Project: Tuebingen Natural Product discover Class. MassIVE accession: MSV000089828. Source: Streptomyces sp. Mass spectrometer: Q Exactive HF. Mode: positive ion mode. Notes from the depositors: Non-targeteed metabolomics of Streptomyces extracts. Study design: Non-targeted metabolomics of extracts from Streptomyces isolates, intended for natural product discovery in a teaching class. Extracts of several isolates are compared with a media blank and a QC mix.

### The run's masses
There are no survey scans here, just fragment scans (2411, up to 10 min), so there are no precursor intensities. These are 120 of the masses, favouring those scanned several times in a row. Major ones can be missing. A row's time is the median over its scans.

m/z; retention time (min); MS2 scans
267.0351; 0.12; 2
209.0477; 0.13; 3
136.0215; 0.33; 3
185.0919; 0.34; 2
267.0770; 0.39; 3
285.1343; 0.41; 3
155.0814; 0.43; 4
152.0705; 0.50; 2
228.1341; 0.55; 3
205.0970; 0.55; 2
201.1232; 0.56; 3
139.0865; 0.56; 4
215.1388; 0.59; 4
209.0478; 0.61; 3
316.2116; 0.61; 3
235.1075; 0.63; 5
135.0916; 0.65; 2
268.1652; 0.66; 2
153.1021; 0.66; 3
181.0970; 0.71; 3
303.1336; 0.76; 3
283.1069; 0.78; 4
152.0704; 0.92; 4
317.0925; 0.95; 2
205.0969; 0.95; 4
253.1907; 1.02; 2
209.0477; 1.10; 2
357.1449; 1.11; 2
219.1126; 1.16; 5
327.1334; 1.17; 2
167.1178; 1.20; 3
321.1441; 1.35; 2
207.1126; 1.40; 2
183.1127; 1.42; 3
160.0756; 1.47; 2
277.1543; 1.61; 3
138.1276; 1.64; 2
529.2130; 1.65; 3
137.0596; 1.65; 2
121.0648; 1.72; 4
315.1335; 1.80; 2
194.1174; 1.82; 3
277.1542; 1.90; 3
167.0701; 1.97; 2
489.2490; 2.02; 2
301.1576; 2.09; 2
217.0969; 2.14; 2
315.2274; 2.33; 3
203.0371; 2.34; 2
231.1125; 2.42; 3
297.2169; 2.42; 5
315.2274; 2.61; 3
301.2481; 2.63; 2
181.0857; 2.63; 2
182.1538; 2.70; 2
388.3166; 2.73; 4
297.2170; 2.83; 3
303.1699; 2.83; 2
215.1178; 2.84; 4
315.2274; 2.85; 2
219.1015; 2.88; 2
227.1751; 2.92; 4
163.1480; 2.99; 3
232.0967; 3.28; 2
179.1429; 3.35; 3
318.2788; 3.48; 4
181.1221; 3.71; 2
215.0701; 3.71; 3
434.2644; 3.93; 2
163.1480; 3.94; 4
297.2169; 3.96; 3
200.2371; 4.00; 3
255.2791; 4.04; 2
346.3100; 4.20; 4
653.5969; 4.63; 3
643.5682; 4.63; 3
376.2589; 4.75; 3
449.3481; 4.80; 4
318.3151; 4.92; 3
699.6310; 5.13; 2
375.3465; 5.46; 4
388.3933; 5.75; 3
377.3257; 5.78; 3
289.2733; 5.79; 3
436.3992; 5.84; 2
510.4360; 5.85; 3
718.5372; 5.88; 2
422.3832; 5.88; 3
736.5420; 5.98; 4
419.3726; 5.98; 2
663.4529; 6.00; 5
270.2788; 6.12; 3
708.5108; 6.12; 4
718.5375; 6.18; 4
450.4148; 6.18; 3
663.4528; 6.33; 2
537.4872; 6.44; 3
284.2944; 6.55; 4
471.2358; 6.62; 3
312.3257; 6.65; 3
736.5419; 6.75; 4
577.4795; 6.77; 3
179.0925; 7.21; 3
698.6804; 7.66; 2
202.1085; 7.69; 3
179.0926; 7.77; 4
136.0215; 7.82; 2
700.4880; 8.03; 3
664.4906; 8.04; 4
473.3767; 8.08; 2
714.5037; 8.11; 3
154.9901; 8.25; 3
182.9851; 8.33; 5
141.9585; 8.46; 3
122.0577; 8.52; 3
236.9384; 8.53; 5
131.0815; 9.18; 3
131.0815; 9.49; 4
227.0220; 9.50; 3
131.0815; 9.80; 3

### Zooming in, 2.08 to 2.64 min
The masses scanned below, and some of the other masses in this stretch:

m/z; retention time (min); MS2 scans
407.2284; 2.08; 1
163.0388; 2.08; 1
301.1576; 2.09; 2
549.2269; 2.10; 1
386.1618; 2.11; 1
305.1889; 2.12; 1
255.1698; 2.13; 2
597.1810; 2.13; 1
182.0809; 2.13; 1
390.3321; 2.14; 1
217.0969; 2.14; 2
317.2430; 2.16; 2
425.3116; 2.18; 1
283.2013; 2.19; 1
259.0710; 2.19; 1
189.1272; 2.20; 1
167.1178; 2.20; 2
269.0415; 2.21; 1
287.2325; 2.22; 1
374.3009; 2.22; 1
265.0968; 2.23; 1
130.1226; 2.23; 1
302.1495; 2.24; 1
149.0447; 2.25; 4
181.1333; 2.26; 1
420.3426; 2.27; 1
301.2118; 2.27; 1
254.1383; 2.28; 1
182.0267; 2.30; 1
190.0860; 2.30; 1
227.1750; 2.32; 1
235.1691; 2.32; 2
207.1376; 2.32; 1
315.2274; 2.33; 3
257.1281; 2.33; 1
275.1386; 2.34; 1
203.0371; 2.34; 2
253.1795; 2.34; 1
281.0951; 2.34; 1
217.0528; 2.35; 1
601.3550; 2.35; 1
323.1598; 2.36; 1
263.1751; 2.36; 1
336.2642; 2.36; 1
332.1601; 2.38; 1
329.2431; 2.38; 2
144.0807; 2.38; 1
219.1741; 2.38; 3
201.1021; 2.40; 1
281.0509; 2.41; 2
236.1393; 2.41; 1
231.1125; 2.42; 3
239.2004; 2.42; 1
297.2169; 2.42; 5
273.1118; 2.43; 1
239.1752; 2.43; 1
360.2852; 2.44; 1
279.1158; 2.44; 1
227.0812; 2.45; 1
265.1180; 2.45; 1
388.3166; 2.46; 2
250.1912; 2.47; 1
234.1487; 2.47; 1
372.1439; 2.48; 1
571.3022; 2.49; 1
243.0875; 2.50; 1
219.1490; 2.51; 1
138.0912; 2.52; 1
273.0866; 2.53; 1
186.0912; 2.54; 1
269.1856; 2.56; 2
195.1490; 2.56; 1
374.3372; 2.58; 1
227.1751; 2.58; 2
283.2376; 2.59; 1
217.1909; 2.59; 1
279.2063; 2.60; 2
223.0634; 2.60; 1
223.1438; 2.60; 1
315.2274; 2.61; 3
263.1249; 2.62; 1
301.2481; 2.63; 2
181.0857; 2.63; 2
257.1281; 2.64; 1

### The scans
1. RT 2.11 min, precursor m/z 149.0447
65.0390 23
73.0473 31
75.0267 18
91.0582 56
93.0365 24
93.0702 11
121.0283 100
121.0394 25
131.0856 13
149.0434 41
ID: Low-mass fragments fit 121.0394 C6H5N2O+.

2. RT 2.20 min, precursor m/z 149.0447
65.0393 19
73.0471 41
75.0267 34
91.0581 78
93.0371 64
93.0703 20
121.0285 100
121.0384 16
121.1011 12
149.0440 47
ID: No annotation.

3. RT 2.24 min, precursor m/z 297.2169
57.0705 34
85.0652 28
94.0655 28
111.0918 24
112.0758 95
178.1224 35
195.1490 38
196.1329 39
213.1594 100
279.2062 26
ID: Fragment formulas: 213.1594 C11H21N2O2+, 196.1329 C11H18NO2+, 195.1490 C11H19N2O+, 112.0758 C6H10NO+. Composition C16H29N2O3+; not identified further. Estimated probability 0.99.

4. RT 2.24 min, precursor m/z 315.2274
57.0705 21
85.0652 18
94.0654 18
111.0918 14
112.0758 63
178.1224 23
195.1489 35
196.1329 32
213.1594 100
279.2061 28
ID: Peaks explained: 279.2061 C16H27N2O2+, 213.1594 C11H21N2O2+, 196.1329 C11H18NO2+, 195.1489 C11H19N2O+, 112.0758 C6H10NO+, 57.0705 C4H9+. Likely formula C16H30N2O4 ([M+H]+, ion C16H31N2O4+). Estimated probability 0.98.
Ranked candidates for C16H30N2O4 [M+H]+: CC(C)CC(=O)NCC1CCC(NC(=O)CC(C)C)C(O)O1: 15% | other: 85%

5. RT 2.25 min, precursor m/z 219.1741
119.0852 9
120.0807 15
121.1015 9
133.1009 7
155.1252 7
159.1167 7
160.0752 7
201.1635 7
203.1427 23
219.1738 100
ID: Losses from the precursor: H2O to 201.1635. Low-mass fragments fit 159.1167 C12H15+, 133.1009 C10H13+, 121.1015 C9H13+, 119.0852 C9H11+.

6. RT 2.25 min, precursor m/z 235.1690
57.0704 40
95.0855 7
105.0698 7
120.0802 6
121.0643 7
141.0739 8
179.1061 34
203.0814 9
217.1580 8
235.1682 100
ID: Losses from the precursor: H2O to 217.1580, C4H8 to 179.1061. Low-mass fragments fit 105.0698 C8H9+, 95.0855 C7H11+.

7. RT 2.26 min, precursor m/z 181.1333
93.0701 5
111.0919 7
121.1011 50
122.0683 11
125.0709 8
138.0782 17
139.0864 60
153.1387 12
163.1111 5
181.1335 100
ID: Fragment formulas: 153.1387 C9H17N2+, 139.0864 C7H11N2O+, 121.1011 C9H13+. Likely formula C10H16N2O ([M+H]+, ion C10H17N2O+). Estimated probability 0.91. Likely class: Diazines.

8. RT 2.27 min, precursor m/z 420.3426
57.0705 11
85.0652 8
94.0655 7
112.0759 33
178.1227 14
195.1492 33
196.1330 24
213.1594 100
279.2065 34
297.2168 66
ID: Low-mass fragments fit 112.0759 C6H10NO+, 94.0655 C6H8N+, 85.0652 C5H9O+. Candidate ion formulas, none certain: C21H46N3O5+ 0.41.

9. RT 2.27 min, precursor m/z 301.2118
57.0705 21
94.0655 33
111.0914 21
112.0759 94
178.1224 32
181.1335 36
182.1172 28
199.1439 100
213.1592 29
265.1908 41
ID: Fragment formulas: 265.1908 C15H25N2O2+, 213.1592 C11H21N2O2+, 199.1439 C10H19N2O2+, 181.1335 C10H17N2O+, 112.0759 C6H10NO+, 94.0655 C6H8N+. Likely formula C15H28N2O4 ([M+H]+, ion C15H29N2O4+). Estimated probability 0.99.

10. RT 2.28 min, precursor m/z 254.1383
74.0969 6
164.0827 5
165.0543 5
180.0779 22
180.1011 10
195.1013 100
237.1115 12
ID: Assigned product ions: 237.1115 C13H17O4+, 195.1013 C11H15O3+, 180.1011 C10H14NO2+. Composition C13H20NO4+; not identified further. Estimated probability 0.99.

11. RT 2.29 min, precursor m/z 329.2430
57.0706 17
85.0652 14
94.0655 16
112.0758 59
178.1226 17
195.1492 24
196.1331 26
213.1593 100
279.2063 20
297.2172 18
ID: Losses from the precursor: CH4O to 297.2172. Peaks explained: 297.2172 C16H29N2O3+, 279.2063 C16H27N2O2+, 213.1593 C11H21N2O2+, 196.1331 C11H18NO2+, 195.1492 C11H19N2O+, 112.0758 C6H10NO+. Likely formula C17H32N2O4 ([M+H]+, ion C17H33N2O4+). Estimated probability 0.85.

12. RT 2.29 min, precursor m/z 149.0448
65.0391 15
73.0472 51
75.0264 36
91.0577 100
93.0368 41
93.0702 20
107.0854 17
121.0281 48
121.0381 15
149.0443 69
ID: No annotation.

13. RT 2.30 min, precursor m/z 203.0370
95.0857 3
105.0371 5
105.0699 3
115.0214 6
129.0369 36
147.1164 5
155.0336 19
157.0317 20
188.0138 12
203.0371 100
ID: Assigned ions: 157.0317 C7H9O2S+, 155.0336 C7H7O4+, 129.0369 C6H9OS+. Best formula C8H10O4S as [M+H]+; not identified further.

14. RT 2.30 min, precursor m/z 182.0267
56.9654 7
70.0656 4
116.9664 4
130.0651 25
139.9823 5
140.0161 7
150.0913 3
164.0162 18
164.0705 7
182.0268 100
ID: Losses from the precursor: H2O to 164.0162, C2H2O to 140.0161. Best ion formula, uncertain: C8H8NO2S+. This spectrum alone may not be enough to confirm it.

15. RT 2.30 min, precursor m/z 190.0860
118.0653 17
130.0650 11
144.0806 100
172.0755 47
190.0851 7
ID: Assigned ions: 172.0755 C11H10NO+, 144.0806 C10H10N+, 130.0650 C9H8N+, 118.0653 C8H8N+. Likely formula C11H11NO2 ([M+H]+, ion C11H12NO2+). Estimated probability 0.88. Likely class: Indoles and derivatives.
Ranked candidates for C11H11NO2 [M+H]+: 2-hydroxy-3-(1H-indol-3-yl)propanal, O=CC(O)Cc1c[nH]c2ccccc12: 25% | 2-hydroxy-3-(1H-indol-2-yl)propanal, O=CC(O)Cc1cc2ccccc2[nH]1: 5% | other: 70%

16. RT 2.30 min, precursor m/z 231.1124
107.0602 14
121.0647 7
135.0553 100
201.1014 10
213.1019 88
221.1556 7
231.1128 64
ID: Assigned product ions: 213.1019 C13H13N2O+, 135.0553 C7H7N2O+. Likely formula C13H14N2O2 ([M+H]+, ion C13H15N2O2+). Estimated probability 0.88.

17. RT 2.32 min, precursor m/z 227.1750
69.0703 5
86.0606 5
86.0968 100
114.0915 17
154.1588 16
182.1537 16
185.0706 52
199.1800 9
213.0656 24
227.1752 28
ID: Fragment formulas: 182.1537 C11H20NO+, 154.1588 C10H20N+, 114.0915 C6H12NO+, 86.0968 C5H12N+. Likely formula C12H22N2O2 ([M+H]+, ion C12H23N2O2+). Estimated probability 0.94. Likely class: Carboxylic acids and derivatives.
Ranked candidates for C12H22N2O2 [M+H]+: Cyclo(L-leucyl-leucyl), CC(C)CC1NC(=O)C(CC(C)C)NC1=O: 51% | Cyclo-(Leu-Ile), CCC(C)C1N=C(O)C(CC(C)C)N=C1O: 4% | other: 45%

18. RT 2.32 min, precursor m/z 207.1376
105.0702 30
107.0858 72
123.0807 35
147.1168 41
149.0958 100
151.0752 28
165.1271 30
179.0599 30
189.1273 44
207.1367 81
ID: Peaks explained: 189.1273 C13H17O+, 149.0958 C10H13O+, 107.0858 C8H11+. Likely formula C13H18O2 ([M+H]+, ion C13H19O2+). Estimated probability 0.76.
Ranked candidates for C13H18O2 [M+H]+: 4-Oxo-b-ionone, CC(=O)C=CC1=C(C)C(=O)CCC1(C)C: 7% | CC1=CCC2(O1)C(C)=CC(=O)CC2(C)C: 6% | 3,5,5-trimethyl-4-[(E)-3-oxobut-1-enyl]cyclohex-3-en-1-one, CC(=O)C=CC1=C(C)CC(=O)CC1(C)C: 5% | other: 82%

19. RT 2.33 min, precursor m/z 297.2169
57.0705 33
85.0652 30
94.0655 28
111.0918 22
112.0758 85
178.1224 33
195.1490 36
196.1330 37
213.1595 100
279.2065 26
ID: Assigned ions: 213.1595 C11H21N2O2+, 196.1330 C11H18NO2+, 195.1490 C11H19N2O+, 112.0758 C6H10NO+. Composition C16H29N2O3+; not identified further. Estimated probability 0.99.

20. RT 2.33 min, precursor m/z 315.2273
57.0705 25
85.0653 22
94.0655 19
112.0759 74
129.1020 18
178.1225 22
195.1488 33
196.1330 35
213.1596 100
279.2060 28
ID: Peaks explained: 213.1596 C11H21N2O2+, 112.0759 C6H10NO+. Likely formula C16H30N2O4 ([M+H]+, ion C16H31N2O4+). Estimated probability 0.97.
Ranked candidates for C16H30N2O4 [M+H]+: CC(C)CC(=O)NCC1CCC(NC(=O)CC(C)C)C(O)O1: 15% | other: 85%

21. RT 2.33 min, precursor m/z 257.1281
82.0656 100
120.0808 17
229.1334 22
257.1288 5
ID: Peaks explained: 229.1334 C14H17N2O+, 120.0808 C8H10N+, 82.0656 C5H8N+. Composition C15H17N2O2+; not identified further. Estimated probability 1.00. Likely class: Carboxylic acids and derivatives.

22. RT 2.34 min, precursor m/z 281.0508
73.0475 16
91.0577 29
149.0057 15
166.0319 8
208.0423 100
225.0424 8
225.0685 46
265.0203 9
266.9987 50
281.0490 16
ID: Reads as siloxane background ion. A better scan would help confirm this. Estimated probability 0.93.

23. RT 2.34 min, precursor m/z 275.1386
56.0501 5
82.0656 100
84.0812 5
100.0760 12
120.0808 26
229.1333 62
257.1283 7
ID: Fragment formulas: 257.1283 C15H17N2O2+, 229.1333 C14H17N2O+, 120.0808 C8H10N+, 100.0760 C5H10NO+, 84.0812 C5H10N+, 82.0656 C5H8N+. Likely formula C15H18N2O3 ([M+H]+, ion C15H19N2O3+). Estimated probability 0.97. Likely class: Carboxylic acids and derivatives.

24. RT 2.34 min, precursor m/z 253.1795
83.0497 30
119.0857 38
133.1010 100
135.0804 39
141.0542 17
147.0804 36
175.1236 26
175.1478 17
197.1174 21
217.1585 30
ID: Fragment formulas: 217.1585 C15H21O+, 197.1174 C11H17O3+, 135.0804 C9H11O+, 133.1010 C10H13+, 119.0857 C9H11+, 83.0497 C5H7O+. Likely formula C15H24O3 ([M+H]+, ion C15H25O3+). Estimated probability 0.94.

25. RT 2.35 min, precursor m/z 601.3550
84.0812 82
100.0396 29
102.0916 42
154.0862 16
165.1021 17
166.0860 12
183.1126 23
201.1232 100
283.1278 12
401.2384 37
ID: Assigned ions: 201.1232 C9H17N2O3+, 102.0916 C5H12NO+, 84.0812 C5H10N+. C27H48N6O9, seen as [M+H]+. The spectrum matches deferrioxamine E, O=C1CCC(=O)N(O)CCCCCNC(=O)CCC(=O)N(O)CCCCCNC(=O)CCC(=O)N(O)CCCCCN1 (MSI level 2). Compound class: Phenylpropanoids and polyketides > Macrolactams.

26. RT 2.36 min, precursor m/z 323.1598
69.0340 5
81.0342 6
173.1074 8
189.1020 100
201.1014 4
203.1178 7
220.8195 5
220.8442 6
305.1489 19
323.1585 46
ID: Fragments: 305.1489 C16H21N2O4+, 189.1020 C11H13N2O+, 173.1074 C11H13N2+. Likely formula C16H22N2O5 ([M+H]+, ion C16H23N2O5+). Estimated probability 0.98.
Ranked candidates for C16H22N2O5 [M+H]+: Cc1cc2nc(C)c(=O)n(CC(O)C(O)C(O)CO)c2cc1C (in silico): 22% | CC1CCn2c(=O)n(CC(O)C(O)C(O)CO)c3cccc1c32: 4% | other: 74%

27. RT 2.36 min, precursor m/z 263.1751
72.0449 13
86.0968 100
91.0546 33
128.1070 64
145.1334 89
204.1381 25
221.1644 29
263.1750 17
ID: Losses from the precursor: C2H2O to 221.1644. Likely N1-acetyl-N7-phenylacetyl cadaverine, CC(=O)NCCCCCNC(=O)Cc1ccccc1 (C15H22N2O2, [M+H]+). Estimated probability 0.75. Likely class: Benzene and substituted derivatives.
Ranked candidates for C15H22N2O2 [M+H]+: N1-acetyl-N7-phenylacetyl cadaverine, CC(=O)NCCCCCNC(=O)Cc1ccccc1: 75% | other: 25%

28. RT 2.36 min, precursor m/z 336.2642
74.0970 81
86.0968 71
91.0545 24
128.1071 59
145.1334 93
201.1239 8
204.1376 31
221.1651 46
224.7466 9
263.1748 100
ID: Low-mass fragments fit 145.1334 C7H17N2O+, 128.1071 C7H14NO+, 91.0545 C7H7+, 86.0968 C5H12N+.

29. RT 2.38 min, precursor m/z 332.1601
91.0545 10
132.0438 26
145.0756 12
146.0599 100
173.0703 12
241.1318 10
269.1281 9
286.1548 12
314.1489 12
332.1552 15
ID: Assigned product ions: 173.0703 C10H9N2O+, 146.0599 C9H8NO+, 145.0756 C9H9N2+, 132.0438 C8H6NO+. Likely formula C17H21N3O4 ([M+H]+, ion C17H22N3O4+). Estimated probability 0.96.
Ranked candidates for C17H21N3O4 [M+H]+: CC(C)CC1NC(=O)C2CC3(O)c4ccccc4NC3ON2C1=O (in silico): 6% | CC(C)CC1NC(=O)C2(O)CC3(O)c4ccccc4NC3N2C1=O (in silico): 5% | other: 89%

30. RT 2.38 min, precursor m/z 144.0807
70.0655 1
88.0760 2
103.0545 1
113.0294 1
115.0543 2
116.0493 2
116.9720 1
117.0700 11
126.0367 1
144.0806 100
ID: Composition C10H10N+; not identified further. Estimated probability 1.00.

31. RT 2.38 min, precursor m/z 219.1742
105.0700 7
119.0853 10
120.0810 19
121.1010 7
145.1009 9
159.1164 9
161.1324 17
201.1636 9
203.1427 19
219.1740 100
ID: Losses from the precursor: H2O to 201.1636. Low-mass fragments fit 161.1324 C12H17+, 159.1164 C12H15+, 145.1009 C11H13+, 121.1010 C9H13+, 119.0853 C9H11+.

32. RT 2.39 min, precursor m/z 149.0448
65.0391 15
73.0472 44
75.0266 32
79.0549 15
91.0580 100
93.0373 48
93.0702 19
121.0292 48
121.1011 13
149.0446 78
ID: No confident match or formula.

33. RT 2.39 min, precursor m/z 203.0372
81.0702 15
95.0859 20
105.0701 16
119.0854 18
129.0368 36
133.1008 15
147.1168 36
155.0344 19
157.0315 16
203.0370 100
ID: Losses from the precursor: CH2O2 to 157.0315, CH4S to 155.0344, C2H2O3 to 129.0368. Low-mass fragments fit 155.0344 C7H7O4+, 105.0701 C8H9+, 95.0859 C7H11+, 81.0702 C6H9+.

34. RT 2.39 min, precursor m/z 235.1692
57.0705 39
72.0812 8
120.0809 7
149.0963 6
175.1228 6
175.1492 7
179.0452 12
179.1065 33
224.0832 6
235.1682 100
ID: Losses from the precursor: C4H8 to 179.1065, C2H4O2 to 175.1492. Low-mass fragments fit 149.0963 C10H13O+, 72.0812 C4H10N+.

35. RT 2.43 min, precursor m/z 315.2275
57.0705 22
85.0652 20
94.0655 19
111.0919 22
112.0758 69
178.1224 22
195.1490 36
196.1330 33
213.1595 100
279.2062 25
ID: Peaks explained: 213.1595 C11H21N2O2+, 195.1490 C11H19N2O+, 112.0758 C6H10NO+. Likely formula C16H30N2O4 ([M+H]+, ion C16H31N2O4+). Estimated probability 0.98.
Ranked candidates for C16H30N2O4 [M+H]+: CC(C)CC(=O)NCC1CCC(NC(=O)CC(C)C)C(O)O1: 15% | other: 85%

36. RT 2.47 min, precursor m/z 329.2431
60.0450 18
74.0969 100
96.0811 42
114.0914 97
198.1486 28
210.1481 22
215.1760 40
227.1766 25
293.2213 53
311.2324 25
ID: Losses from the precursor: H2O to 311.2324, 2 H2O to 293.2213. Assigned ions: 311.2324 C17H31N2O3+, 215.1760 C11H23N2O2+, 198.1486 C11H20NO2+, 114.0914 C6H12NO+, 96.0811 C6H10N+, 74.0969 C4H12N+. Likely formula C17H32N2O4 ([M+H]+, ion C17H33N2O4+). Estimated probability 0.87.

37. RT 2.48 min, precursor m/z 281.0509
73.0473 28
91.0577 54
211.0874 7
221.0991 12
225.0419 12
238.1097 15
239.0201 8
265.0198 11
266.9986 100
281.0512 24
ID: Reads as siloxane background ion. Estimated probability 0.95.

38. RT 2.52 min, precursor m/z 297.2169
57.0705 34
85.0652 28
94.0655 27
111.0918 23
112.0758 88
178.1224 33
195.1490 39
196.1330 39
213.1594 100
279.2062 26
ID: Composition C16H29N2O3+; not identified further. Estimated probability 0.99.

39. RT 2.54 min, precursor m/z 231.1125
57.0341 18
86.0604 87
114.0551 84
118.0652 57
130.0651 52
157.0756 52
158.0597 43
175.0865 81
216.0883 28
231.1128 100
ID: Likely N-[2-(1H-indol-3-yl)-2-oxoethyl]propanamide, CCC(=O)NCC(=O)c1c[nH]c2ccccc12 (C13H14N2O2, [M+H]+). Estimated probability 0.75. Likely class: Indoles and derivatives.
Ranked candidates for C13H14N2O2 [M+H]+: N-[2-(1H-indol-3-yl)-2-oxoethyl]propanamide, CCC(=O)NCC(=O)c1c[nH]c2ccccc12: 75% | other: 25%

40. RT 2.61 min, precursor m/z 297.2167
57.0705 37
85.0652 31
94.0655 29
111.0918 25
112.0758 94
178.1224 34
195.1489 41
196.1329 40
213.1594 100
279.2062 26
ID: Peaks explained: 213.1594 C11H21N2O2+, 196.1329 C11H18NO2+, 195.1489 C11H19N2O+, 112.0758 C6H10NO+. Composition C16H29N2O3+; not identified further. Estimated probability 0.99.

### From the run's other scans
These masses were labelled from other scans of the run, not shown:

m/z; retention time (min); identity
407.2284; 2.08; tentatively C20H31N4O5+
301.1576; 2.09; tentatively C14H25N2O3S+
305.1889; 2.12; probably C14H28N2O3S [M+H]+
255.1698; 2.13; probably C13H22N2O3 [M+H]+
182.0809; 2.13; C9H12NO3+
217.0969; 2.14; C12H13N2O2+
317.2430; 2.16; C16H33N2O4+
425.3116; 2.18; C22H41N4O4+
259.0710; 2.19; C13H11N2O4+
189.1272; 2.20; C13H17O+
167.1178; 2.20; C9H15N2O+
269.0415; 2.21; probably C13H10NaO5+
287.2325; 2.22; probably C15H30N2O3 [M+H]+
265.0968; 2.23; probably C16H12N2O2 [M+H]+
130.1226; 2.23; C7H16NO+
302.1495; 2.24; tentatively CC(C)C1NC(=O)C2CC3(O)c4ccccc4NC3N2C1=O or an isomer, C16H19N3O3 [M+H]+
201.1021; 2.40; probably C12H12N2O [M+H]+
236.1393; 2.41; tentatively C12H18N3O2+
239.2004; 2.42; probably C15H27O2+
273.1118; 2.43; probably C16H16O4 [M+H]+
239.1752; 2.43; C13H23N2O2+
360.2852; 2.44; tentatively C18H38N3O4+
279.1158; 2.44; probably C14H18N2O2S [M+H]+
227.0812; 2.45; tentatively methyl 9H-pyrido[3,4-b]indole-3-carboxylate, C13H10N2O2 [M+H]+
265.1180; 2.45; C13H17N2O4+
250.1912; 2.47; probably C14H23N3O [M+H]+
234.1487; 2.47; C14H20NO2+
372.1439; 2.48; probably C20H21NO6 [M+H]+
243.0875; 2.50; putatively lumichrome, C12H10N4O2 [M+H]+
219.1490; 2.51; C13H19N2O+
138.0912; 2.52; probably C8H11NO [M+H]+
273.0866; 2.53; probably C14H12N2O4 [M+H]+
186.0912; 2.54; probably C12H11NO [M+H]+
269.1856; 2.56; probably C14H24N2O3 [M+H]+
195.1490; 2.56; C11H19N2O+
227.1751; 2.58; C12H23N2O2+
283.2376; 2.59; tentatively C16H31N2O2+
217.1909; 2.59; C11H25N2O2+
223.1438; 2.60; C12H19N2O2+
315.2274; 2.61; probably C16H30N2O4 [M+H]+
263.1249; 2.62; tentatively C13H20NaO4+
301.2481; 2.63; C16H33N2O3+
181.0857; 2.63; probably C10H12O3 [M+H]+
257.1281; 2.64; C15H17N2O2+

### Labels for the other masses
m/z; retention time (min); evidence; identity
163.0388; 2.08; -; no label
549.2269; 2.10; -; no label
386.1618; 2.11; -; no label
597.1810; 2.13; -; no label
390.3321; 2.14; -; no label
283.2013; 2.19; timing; probably [M+H-H2O]+ of the molecule that gives 301.2118 (C15H28N2O4)
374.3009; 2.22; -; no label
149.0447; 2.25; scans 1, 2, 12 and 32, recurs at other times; no label (perhaps background, or a peak's tail)
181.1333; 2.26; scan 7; probably C10H16N2O [M+H]+
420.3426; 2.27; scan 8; no label
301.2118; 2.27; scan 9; probably C15H28N2O4 [M+H]+
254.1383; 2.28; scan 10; C13H20NO4+
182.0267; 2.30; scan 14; tentatively C8H8NO2S+
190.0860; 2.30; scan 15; probably C11H11NO2 [M+H]+
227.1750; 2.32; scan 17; probably C12H22N2O2 [M+H]+
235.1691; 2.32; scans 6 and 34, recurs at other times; no label (perhaps background, or a peak's tail)
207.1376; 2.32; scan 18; probably C13H18O2 [M+H]+
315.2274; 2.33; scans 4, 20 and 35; probably C16H30N2O4 [M+H]+
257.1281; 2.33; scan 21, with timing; probably [M+H-H2O]+ of the molecule that gives 275.1386 (C15H18N2O3)
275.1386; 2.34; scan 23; probably C15H18N2O3 [M+H]+
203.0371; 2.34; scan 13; probably C8H10O4S [M+H]+
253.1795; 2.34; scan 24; probably C15H24O3 [M+H]+
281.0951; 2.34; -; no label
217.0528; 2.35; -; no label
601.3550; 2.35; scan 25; putatively deferrioxamine E, C27H48N6O9 [M+H]+
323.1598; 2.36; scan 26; probably C16H22N2O5 [M+H]+
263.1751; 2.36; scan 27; likely N1-acetyl-N7-phenylacetyl cadaverine, C15H22N2O2 [M+H]+
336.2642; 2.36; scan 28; no label
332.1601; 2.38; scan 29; probably C17H21N3O4 [M+H]+
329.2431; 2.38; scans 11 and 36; probably C17H32N2O4 [M+H]+
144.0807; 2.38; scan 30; C10H10N+
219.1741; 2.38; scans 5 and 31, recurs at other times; no label (perhaps background, or a peak's tail)
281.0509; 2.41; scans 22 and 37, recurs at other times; probably a siloxane background ion (perhaps background, or a peak's tail)
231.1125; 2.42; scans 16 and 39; likely N-[2-(1H-indol-3-yl)-2-oxoethyl]propanamide, C13H14N2O2 [M+H]+
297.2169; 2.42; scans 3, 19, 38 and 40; C16H29N2O3+
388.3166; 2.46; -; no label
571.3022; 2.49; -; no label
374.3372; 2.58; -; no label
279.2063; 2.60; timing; probably [M+H-2H2O]+ of the molecule that gives 315.2274 (C16H30N2O4)
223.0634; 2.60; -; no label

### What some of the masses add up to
- At 2.27 min, 2 masses probably come from one molecule, C15H28N2O4: 301.2118 [M+H]+ and 283.2013 [M+H-H2O]+.
- At 2.34 min, 2 masses probably come from one molecule, C15H18N2O3: 275.1386 [M+H]+ and 257.1281 [M+H-H2O]+.
- At 2.61 min, 2 masses probably come from one molecule, C16H30N2O4: 315.2274 [M+H]+ and 279.2063 [M+H-2H2O]+.